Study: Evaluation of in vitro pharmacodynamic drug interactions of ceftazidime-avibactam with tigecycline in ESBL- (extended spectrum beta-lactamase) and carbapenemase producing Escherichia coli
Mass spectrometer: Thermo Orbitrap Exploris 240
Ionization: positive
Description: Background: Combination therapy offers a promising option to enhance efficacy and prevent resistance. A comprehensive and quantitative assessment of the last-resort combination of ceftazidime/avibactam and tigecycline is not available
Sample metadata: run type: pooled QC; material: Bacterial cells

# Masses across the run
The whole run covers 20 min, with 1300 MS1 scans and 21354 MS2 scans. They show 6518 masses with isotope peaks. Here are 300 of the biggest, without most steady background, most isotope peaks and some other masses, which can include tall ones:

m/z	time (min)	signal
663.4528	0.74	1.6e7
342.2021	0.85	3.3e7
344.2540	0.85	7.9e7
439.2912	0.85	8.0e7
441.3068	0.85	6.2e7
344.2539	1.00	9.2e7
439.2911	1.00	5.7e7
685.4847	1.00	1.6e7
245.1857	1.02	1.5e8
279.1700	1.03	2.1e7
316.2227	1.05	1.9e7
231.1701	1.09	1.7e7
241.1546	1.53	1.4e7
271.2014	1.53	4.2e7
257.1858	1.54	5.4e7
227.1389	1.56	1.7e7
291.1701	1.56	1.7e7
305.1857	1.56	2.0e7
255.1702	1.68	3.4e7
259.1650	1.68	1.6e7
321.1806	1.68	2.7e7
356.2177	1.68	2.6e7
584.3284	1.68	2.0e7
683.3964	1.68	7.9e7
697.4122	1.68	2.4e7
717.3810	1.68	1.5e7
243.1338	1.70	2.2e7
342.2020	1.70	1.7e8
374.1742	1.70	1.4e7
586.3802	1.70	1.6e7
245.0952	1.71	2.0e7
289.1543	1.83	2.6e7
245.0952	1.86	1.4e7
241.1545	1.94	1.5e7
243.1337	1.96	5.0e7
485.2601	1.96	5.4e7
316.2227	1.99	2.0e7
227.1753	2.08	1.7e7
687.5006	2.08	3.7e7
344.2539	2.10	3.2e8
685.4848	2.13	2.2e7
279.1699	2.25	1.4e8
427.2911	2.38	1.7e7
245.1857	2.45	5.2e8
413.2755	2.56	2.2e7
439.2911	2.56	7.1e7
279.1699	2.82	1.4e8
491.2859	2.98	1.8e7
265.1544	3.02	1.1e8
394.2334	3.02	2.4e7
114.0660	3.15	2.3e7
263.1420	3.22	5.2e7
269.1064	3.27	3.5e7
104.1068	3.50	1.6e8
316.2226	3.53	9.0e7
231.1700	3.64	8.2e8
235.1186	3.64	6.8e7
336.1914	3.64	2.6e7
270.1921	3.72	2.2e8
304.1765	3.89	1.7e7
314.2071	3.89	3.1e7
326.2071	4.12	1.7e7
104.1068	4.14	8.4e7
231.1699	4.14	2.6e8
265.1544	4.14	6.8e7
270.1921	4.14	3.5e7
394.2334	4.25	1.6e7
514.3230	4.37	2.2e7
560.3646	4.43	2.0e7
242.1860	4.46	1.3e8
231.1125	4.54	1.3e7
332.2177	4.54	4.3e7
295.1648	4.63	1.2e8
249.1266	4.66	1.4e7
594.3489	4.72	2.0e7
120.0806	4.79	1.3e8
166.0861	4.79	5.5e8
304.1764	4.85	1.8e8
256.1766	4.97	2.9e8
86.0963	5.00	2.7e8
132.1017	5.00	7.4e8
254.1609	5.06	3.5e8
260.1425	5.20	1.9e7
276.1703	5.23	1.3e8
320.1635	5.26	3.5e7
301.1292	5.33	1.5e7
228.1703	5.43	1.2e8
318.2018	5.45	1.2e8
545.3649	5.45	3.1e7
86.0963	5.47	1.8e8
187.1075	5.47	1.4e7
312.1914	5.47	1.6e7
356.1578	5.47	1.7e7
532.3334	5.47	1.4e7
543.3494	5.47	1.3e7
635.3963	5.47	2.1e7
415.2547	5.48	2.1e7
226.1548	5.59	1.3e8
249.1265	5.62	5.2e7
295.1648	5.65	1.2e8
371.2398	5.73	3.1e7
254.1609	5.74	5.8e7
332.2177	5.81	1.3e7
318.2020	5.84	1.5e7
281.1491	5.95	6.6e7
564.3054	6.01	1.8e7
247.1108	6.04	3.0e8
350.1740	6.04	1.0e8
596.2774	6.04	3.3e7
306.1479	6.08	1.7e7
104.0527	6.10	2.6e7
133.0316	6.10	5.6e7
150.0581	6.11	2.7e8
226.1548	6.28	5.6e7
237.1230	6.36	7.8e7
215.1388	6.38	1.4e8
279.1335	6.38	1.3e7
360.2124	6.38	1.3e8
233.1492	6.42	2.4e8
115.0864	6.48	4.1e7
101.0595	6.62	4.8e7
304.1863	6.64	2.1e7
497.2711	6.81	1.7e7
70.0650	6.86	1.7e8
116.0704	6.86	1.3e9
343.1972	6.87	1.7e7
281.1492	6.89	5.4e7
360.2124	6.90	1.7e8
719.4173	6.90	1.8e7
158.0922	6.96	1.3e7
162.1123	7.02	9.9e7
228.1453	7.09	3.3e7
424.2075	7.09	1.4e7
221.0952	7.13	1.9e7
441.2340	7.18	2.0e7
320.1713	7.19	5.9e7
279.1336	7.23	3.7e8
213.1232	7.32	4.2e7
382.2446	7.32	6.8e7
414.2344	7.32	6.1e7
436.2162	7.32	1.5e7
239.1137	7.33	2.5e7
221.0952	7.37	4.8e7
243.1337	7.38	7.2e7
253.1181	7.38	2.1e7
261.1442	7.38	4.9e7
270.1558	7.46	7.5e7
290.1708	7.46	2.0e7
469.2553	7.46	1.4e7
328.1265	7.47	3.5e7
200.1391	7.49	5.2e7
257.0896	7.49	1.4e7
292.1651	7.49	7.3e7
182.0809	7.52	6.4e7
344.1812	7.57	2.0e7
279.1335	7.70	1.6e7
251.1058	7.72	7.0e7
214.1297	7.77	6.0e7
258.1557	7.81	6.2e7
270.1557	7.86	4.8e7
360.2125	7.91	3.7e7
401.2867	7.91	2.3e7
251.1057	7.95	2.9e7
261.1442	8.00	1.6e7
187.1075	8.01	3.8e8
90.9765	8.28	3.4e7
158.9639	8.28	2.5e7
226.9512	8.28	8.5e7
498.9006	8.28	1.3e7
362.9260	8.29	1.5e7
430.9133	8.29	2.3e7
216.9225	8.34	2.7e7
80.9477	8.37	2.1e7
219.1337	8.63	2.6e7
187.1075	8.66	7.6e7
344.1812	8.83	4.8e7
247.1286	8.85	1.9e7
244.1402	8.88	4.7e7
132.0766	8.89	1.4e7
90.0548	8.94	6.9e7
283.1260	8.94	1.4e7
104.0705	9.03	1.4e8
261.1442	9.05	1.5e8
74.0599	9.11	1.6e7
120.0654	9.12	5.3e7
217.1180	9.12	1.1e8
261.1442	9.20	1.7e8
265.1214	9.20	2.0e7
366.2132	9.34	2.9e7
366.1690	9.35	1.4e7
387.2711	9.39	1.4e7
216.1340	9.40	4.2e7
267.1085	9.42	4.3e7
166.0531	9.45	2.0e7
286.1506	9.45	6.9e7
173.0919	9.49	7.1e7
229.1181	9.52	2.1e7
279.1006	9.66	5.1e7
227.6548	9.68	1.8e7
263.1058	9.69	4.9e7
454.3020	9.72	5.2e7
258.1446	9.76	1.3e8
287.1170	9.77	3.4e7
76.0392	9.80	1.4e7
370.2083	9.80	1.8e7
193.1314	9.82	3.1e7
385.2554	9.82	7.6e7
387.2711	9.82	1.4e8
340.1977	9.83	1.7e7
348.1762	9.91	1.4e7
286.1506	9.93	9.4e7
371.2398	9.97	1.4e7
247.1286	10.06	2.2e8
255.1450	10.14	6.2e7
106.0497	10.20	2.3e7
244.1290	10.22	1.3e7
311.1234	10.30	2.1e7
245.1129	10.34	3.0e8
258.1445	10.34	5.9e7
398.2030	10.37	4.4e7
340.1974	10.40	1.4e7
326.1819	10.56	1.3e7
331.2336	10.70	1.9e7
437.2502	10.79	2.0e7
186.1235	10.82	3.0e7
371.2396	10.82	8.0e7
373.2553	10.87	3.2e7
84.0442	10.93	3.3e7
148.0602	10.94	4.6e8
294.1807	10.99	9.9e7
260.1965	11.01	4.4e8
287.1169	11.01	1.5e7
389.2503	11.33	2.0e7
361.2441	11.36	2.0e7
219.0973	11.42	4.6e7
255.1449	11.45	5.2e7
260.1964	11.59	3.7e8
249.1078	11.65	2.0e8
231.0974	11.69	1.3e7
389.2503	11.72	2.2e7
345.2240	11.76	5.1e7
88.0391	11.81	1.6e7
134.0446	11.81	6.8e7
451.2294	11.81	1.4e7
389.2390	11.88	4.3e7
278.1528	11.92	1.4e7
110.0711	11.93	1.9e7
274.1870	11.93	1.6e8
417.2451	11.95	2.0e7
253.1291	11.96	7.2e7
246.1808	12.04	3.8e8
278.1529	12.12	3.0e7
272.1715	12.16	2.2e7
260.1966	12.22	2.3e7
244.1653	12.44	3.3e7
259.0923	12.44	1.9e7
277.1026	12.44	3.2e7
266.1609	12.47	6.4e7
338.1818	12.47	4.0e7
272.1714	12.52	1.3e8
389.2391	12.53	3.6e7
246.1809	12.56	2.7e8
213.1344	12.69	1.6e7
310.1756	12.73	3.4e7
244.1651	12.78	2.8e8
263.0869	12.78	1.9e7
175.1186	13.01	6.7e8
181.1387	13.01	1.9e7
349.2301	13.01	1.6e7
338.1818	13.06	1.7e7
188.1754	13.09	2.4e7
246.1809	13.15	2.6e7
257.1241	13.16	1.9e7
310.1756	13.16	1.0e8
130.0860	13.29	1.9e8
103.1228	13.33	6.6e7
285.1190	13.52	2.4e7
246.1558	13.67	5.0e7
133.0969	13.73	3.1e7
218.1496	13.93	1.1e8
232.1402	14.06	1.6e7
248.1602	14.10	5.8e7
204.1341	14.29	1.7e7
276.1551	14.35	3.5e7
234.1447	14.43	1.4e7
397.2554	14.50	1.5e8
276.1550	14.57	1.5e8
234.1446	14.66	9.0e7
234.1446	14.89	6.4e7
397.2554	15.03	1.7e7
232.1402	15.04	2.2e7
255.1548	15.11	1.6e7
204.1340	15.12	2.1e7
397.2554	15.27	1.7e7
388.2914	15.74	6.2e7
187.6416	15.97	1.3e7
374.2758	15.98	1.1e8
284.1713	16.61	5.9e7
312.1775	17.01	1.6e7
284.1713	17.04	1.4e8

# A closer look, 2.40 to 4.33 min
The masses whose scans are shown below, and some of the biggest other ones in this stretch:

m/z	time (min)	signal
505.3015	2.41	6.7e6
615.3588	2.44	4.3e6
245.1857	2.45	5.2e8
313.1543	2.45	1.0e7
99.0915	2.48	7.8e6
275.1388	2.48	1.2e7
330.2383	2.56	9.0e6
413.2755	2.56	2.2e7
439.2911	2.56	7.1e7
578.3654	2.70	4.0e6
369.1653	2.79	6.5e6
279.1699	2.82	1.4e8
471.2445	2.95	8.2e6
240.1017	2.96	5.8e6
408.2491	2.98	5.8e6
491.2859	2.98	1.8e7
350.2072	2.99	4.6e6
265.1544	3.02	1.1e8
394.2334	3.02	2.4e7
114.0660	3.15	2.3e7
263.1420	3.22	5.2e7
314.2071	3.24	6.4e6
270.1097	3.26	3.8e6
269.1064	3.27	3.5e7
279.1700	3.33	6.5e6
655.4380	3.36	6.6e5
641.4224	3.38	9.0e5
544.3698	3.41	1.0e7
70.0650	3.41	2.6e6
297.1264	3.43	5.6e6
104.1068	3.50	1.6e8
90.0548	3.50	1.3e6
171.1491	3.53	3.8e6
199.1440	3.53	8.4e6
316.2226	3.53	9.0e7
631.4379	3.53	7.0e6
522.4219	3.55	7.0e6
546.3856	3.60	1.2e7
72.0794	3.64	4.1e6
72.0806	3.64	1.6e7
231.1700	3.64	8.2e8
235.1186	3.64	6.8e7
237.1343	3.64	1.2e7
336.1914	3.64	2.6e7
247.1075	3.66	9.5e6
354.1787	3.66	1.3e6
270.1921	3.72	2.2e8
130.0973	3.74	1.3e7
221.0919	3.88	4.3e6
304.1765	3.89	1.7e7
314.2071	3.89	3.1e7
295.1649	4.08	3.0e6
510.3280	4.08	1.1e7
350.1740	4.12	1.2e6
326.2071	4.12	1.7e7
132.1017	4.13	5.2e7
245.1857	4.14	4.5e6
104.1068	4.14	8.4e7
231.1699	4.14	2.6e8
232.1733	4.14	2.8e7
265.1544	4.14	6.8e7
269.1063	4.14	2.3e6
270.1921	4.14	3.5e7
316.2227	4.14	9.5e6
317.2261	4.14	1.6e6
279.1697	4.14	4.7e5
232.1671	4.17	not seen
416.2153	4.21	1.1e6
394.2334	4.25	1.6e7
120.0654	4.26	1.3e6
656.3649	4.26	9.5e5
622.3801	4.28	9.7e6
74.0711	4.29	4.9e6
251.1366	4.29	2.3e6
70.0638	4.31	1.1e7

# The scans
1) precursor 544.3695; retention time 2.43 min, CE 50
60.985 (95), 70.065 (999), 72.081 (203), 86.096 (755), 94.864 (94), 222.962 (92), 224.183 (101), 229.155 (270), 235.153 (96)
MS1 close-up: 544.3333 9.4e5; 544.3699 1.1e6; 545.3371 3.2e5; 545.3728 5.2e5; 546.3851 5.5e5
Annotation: Low-mass fragments fit 86.096 C5H12N+, 72.081 C4H10N+, 70.065 C4H8N+. Commonly read as 86.096 (leucine or isoleucine immonium), 70.065 (proline immonium), though other structures fit.

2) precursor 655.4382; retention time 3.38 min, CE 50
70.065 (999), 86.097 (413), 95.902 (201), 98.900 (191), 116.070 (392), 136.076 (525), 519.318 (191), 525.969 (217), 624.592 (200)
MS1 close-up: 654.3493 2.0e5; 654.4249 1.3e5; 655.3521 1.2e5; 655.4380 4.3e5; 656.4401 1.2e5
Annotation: Best ion formula, uncertain: C32H59N6O8+. This ion alone may not settle the call. Estimated probability 0.81.

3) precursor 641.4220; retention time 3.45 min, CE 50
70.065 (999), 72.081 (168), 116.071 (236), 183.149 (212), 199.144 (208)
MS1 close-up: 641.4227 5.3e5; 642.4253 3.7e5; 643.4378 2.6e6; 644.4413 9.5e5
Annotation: Low-mass fragments fit 116.071 C5H10NO2+, 72.081 C4H10N+, 70.065 C4H8N+. Commonly read as 70.065 (proline immonium), though other structures fit. Ranked ion formulas (unconfirmed): C30H61N2O12+, score 0.35.

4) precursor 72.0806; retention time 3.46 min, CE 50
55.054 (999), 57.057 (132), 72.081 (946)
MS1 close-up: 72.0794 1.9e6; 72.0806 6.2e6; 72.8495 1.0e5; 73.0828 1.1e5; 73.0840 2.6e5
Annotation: Mass differences fit NH3 to 55.054. Composition C4H10N+; not identified further. Possibly formed in the source. Estimated probability 1.00.

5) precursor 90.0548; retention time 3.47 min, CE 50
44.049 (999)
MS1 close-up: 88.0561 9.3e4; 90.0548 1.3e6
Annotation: Mass differences fit CH2O2 to 44.049. C3H8NO2+; most likely C3H7NO2 as [M+H]+. No structure assigned. This scan alone may not settle the call. Estimated probability 0.78.
Structure candidates for C3H7NO2 [M+H]+, most likely first:
- 0.33 Sarcosine, CNCC(=O)O
- 0.67 other

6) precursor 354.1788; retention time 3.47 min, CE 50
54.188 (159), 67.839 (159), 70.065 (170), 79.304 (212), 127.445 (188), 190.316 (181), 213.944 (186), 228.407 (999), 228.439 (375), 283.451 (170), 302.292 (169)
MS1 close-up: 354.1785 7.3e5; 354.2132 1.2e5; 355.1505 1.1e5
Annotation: Composition C15H29KN3O4+; not identified further. This ion alone may not settle the call. Much of the strong signal is not assigned to this ion.

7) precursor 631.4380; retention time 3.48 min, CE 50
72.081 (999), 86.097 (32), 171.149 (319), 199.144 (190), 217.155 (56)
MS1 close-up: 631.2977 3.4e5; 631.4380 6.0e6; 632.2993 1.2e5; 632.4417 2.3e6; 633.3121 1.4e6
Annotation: Best ion formula, uncertain: C30H59N6O8+. Estimated probability 0.88. Likely class: Polypeptides.

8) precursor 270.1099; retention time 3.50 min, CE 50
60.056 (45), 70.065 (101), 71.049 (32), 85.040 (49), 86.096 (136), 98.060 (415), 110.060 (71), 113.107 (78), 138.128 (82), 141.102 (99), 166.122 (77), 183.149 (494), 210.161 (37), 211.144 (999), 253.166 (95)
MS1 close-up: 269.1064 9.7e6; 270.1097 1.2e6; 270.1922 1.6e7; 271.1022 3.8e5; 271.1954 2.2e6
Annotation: Composition C11H17N4O2S+; not identified further. The selected precursor is its M+1 isotope peak. The spectrum may be mixed.

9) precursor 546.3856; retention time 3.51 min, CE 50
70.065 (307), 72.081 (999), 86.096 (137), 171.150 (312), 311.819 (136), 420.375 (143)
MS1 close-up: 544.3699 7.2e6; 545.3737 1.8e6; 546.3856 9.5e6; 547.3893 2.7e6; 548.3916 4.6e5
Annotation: Low-mass fragments fit 86.096 C5H12N+, 72.081 C4H10N+, 70.065 C4H8N+. Commonly read as 70.065 (proline immonium), though other structures fit.

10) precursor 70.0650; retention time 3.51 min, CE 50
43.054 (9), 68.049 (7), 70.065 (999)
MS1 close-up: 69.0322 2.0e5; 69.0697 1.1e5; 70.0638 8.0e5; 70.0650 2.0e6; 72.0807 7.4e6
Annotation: Mass differences fit HCN to 43.054. Composition C4H8N+; not identified further. Possibly formed in the source. Estimated probability 0.99.

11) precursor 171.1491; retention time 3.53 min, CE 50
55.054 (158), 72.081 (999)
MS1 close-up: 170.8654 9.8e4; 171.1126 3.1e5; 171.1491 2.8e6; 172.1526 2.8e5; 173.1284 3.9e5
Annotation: Elutes with scan 7, which has this ion among its fragments, so it may be a piece broken off in the ion source. From this scan alone: C9H19N2O+; most likely C9H18N2O as [M+H]+. No structure assigned. Estimated probability 0.79. Likely class: Carboxylic acids and derivatives.
Structure candidates for C9H18N2O [M+H]+, most likely first:
- 0.37 CC(C)C(N)C(=O)N1CCCC1
- 0.63 other

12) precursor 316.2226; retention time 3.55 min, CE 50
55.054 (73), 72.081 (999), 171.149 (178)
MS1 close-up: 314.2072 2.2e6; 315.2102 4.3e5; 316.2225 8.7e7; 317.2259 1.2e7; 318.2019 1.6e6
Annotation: [M+H]+ of C15H29N3O4; probably CC(C)C(N)C(=O)NC(C(=O)NC(C(=O)O)C(C)C)C(C)C or a near isomer. Estimated probability 0.77. Likely class: Polypeptides.

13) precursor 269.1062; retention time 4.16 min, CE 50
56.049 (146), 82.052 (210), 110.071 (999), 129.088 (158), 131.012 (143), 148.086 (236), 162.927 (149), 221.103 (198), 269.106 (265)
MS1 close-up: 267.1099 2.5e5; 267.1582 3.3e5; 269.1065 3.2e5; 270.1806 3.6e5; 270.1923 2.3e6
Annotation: Mass differences fit CH4S to 221.103. C11H17N4O2S+; most likely C11H16N4O2S as [M+H]+. No structure assigned. This scan alone may not settle the call. Estimated probability 0.77.
Structure candidates, most likely first:
- 0.13 CSCCC1NC(=O)C(Cc2cnc[nH]2)NC1=O as [M+H]+ (in silico)
- 0.06 methionylhistidine, CSCCC(N)C(=O)NC(Cc1cnc[nH]1)C(=O)O as [M+H-H2O]+
- 0.81 other

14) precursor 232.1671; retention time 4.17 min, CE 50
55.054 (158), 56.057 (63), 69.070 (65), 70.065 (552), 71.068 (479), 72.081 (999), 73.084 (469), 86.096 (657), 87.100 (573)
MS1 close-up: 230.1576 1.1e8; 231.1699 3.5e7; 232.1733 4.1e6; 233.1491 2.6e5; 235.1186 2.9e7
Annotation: Low-mass fragments fit 86.096 C5H12N+, 72.081 C4H10N+, 70.065 C4H8N+, 69.070 C5H9+, 55.054 C4H7+. Commonly read as 86.096 (leucine or isoleucine immonium), 70.065 (proline immonium), though other structures fit.

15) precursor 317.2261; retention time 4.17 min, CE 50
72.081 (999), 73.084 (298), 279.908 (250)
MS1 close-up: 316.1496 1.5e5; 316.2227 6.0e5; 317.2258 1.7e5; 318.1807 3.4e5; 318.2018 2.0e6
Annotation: [M+H]+ of C15H29N3O4; probably CC(C)C(N)C(=O)NC(C(=O)NC(C(=O)O)C(C)C)C(C)C or a near isomer. The selected precursor is its M+1 isotope peak. Estimated probability 0.70.

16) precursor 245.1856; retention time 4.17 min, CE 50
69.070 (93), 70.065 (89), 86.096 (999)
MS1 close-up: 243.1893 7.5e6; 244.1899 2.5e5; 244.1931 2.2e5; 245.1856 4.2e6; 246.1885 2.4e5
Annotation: [M+H]+ of C12H24N2O3; a weak lead is H-Leu-Ile-OH, CCC(C)C(NC(=O)C(N)CC(C)C)C(=O)O or something close to it. Estimated probability 0.58. Likely class: Carboxylic acids and derivatives.

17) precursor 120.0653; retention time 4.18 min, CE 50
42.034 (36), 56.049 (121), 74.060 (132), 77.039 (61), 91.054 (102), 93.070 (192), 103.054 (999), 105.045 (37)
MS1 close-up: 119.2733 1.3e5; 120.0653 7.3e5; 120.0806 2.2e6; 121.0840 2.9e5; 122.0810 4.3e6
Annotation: Fragments: 74.060 C3H8NO+, 56.049 C3H6N+. Composition C4H10NO3+; not identified further. The spectrum may be mixed.

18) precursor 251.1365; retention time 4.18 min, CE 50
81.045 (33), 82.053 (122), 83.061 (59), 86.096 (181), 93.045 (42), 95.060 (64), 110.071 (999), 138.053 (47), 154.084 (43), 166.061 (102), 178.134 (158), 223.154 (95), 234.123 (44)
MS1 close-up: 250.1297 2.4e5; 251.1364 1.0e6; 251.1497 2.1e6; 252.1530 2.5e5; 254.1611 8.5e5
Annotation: Composition C11H20N2NaO3+; not identified further. This ion alone may not settle the call. The spectrum may be mixed.

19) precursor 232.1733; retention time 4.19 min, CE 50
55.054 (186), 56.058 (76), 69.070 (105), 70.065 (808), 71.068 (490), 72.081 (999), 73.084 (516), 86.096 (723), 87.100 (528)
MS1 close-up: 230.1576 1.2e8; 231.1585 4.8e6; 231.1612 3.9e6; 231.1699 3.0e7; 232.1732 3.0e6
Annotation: [M+H]+ of C11H22N2O3; a weak lead is ValylIsoleucine, CCC(C)C(NC(=O)C(N)C(C)C)C(=O)O or something close to it. Estimated probability 0.51. Likely class: Carboxylic acids and derivatives. The selected precursor is its M+1 isotope peak.

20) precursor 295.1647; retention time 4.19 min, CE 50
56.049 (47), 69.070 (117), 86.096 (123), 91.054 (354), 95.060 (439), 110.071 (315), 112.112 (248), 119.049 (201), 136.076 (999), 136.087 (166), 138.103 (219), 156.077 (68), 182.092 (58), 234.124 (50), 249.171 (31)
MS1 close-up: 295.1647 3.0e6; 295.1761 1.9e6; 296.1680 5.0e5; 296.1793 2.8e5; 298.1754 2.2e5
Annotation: [M+H]+ of C15H22N2O4; a weak lead is H-Tyr-Ile-OH, CCC(C)C(NC(=O)C(N)Cc1ccc(O)cc1)C(=O)O or something close to it. Estimated probability 0.61. Likely class: Carboxylic acids and derivatives.
Structure candidates for C15H22N2O4 [M+H]+, most likely first:
- 0.25 H-Tyr-Ile-OH, CCC(C)C(NC(=O)C(N)Cc1ccc(O)cc1)C(=O)O
- 0.07 H-Tyr-Leu-OH, CC(C)CC(NC(=O)C(N)Cc1ccc(O)cc1)C(=O)O
- 0.68 other

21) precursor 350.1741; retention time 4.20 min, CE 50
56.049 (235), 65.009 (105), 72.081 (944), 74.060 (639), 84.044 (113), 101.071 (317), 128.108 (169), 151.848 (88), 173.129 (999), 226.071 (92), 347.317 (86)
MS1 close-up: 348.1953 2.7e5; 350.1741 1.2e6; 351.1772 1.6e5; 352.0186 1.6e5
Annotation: [M+H]+ of C14H27N3O5S; a weak lead is Thr-Val-Met, CSCCC(NC(=O)C(NC(=O)C(N)C(C)O)C(C)C)C(=O)O or something close to it. Estimated probability 0.66.

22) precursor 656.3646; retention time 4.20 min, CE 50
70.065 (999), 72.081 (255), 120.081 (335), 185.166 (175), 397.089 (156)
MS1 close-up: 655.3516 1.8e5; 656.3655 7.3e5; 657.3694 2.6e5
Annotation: Low-mass fragments fit 120.081 C8H10N+, 72.081 C4H10N+, 70.065 C4H8N+. Commonly read as 120.081 (phenylalanine immonium), 70.065 (proline immonium), though other structures fit.

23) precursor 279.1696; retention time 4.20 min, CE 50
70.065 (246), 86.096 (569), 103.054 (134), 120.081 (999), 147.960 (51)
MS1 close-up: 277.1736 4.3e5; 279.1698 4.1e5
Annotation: Assigned ions: 120.081 C8H10N+, 103.054 C8H7+, 86.096 C5H12N+, 70.065 C4H8N+. C15H23N2O3+; most likely C15H22N2O3 as [M+H]+. No structure assigned. Estimated probability 0.79. Likely class: Carboxylic acids and derivatives.
Structure candidates for C15H22N2O3 [M+H]+, most likely first:
- 0.15 H-Leu-Phe-OH, CC(C)CC(N)C(=O)NC(Cc1ccccc1)C(=O)O
- 0.05 H-Phe-Leu-OH, CC(C)CC(NC(=O)C(N)Cc1ccccc1)C(=O)O
- 0.05 Phenylalanylisoleucine, CCC(C)C(NC(=O)C(N)Cc1ccccc1)C(=O)O
- 0.75 other

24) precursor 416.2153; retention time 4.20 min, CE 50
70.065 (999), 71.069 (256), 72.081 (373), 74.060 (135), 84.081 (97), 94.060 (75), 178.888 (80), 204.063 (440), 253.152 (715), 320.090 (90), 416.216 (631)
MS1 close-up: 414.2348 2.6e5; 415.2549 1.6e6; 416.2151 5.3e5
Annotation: C20H31N3NaO5+; most likely C20H31N3O5 as [M+Na]+. No structure assigned. Estimated probability 0.87.

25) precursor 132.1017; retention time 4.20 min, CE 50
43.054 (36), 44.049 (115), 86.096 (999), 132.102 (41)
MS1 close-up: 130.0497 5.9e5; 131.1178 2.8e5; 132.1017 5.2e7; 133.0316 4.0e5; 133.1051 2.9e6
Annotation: Mass differences fit CH2O2 to 86.096. Assigned ions: 86.096 C5H12N+, 44.049 C2H6N+. [M+H]+ of C6H13NO2; probably Leucine, CC(C)CC(N)C(=O)O or a near isomer. Estimated probability 0.83. Likely class: Carboxylic acids and derivatives.

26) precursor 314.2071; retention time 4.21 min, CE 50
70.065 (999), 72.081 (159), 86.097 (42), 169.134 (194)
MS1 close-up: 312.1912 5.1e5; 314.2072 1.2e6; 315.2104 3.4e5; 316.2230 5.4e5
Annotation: Assigned product ions: 169.134 C9H17N2O+, 72.081 C4H10N+, 70.065 C4H8N+. [M+H]+ of C15H27N3O4; a weak lead is Pro-Val-Val, CC(C)C(NC(=O)C(NC(=O)C1CCCN1)C(C)C)C(=O)O or something close to it. Estimated probability 0.52.
Structure candidates for C15H27N3O4 [M+H]+, most likely first:
- 0.42 Pro-Val-Val, CC(C)C(NC(=O)C(NC(=O)C1CCCN1)C(C)C)C(=O)O
- 0.58 other

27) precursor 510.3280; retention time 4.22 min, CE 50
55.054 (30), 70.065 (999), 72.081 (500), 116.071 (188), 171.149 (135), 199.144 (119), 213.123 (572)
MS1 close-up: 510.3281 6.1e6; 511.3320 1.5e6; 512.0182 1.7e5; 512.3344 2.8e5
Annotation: [M+H]+ of C25H43N5O6; a weak lead is CC(C)C(N)C(=O)NC(C(=O)NC(C(=O)N1CCCC1C(=O)N1CCCC1C(=O)O)C(C)C)C(C)C or something close to it. Estimated probability 0.53. Likely class: Polypeptides.
Structure candidates for C25H43N5O6 [M+H]+, most likely first:
- 0.47 CC(C)C(N)C(=O)NC(C(=O)NC(C(=O)N1CCCC1C(=O)N1CCCC1C(=O)O)C(C)C)C(C)C
- 0.53 other

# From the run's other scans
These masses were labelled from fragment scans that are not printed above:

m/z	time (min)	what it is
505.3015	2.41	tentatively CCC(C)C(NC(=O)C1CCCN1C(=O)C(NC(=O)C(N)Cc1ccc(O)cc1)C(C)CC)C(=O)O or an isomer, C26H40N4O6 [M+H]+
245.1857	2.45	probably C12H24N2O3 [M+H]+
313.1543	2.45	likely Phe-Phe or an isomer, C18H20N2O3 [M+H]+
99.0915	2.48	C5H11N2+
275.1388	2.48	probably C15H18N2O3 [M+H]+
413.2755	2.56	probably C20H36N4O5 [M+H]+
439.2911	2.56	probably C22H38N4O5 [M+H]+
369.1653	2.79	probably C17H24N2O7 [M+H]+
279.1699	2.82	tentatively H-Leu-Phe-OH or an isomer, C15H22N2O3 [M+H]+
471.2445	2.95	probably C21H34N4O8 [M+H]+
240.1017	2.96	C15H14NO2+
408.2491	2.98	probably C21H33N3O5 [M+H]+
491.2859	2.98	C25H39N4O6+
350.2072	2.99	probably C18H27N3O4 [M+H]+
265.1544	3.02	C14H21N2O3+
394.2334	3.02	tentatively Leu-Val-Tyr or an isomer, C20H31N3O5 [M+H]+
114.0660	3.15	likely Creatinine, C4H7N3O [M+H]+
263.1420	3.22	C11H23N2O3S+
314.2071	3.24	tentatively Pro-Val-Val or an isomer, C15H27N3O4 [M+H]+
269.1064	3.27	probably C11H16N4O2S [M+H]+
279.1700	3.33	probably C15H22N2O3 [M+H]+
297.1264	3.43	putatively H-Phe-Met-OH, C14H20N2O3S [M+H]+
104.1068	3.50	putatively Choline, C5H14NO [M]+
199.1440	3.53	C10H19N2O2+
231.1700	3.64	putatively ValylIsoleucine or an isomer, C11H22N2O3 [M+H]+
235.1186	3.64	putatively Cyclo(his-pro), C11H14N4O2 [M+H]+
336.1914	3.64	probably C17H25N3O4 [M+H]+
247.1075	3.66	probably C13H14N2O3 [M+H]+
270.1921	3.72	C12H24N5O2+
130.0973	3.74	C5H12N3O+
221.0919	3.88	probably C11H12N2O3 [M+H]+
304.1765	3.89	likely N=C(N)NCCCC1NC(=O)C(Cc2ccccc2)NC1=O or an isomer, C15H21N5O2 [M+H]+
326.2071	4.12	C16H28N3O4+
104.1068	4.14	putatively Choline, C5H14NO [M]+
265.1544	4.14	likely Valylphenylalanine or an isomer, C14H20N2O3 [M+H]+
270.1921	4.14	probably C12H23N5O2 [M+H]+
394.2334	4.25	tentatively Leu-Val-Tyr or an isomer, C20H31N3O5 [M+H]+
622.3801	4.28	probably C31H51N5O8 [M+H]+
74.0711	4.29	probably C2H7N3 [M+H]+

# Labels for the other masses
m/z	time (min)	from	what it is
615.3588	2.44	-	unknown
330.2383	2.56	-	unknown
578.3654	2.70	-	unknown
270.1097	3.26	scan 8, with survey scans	probably an isotope peak of 269.1064
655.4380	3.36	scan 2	tentatively C32H59N6O8+
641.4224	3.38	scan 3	unknown
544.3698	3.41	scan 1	unknown
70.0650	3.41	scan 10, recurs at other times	C4H8N+ (perhaps background, or a peak's tail)
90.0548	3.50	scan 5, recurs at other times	probably C3H7NO2 [M+H]+ (perhaps background, or a peak's tail)
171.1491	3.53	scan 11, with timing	C9H19N2O+, probably an in-source fragment of the molecule that gives 316.2226 (likely CC(C)C(N)C(=O)NC(C(=O)NC(C(=O)O)C(C)C)C(C)C or an isomer)
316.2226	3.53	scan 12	likely CC(C)C(N)C(=O)NC(C(=O)NC(C(=O)O)C(C)C)C(C)C or an isomer, C15H29N3O4 [M+H]+
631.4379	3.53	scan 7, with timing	probably [2M+H]+ of the molecule that gives 316.2226 (likely CC(C)C(N)C(=O)NC(C(=O)NC(C(=O)O)C(C)C)C(C)C or an isomer)
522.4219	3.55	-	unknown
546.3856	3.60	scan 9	unknown
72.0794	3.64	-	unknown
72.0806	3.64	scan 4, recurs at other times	C4H10N+ (perhaps background, or a peak's tail)
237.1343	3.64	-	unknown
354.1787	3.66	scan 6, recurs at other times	probably C15H29KN3O4+ (the spectrum may be mixed) (perhaps background, or a peak's tail)
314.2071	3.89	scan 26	tentatively Pro-Val-Val or an isomer, C15H27N3O4 [M+H]+
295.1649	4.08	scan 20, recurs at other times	tentatively H-Tyr-Ile-OH or an isomer, C15H22N2O4 [M+H]+ (perhaps background, or a peak's tail)
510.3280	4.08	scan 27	tentatively CC(C)C(N)C(=O)NC(C(=O)NC(C(=O)N1CCCC1C(=O)N1CCCC1C(=O)O)C(C)C)C(C)C or an isomer, C25H43N5O6 [M+H]+
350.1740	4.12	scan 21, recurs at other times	tentatively Thr-Val-Met or an isomer, C14H27N3O5S [M+H]+ (perhaps background, or a peak's tail)
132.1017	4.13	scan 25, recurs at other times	likely Leucine or an isomer, C6H13NO2 [M+H]+ (perhaps background, or a peak's tail)
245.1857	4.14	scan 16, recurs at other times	tentatively H-Leu-Ile-OH or an isomer, C12H24N2O3 [M+H]+ (perhaps background, or a peak's tail)
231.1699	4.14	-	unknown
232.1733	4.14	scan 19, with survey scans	probably an isotope peak of 231.1699
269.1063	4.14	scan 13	probably C11H16N4O2S [M+H]+
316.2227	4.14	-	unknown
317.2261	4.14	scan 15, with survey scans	probably an isotope peak of 316.2227
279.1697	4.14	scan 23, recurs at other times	probably C15H22N2O3 [M+H]+ (perhaps background, or a peak's tail)
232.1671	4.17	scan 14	unknown
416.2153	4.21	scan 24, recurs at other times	probably C20H31N3O5 [M+Na]+ (perhaps background, or a peak's tail)
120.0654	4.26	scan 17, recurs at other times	probably C4H10NO3+ (the spectrum may be mixed) (perhaps background, or a peak's tail)
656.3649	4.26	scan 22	unknown
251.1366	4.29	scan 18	probably C11H20N2NaO3+ (the spectrum may be mixed)
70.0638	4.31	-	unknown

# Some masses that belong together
- At 3.53 min, 3 masses probably come from one molecule, likely CC(C)C(N)C(=O)NC(C(=O)NC(C(=O)O)C(C)C)C(C)C or an isomer (C15H29N3O4): 316.2226 [M+H]+, 631.4379 [2M+H]+ and 171.1491 fragment.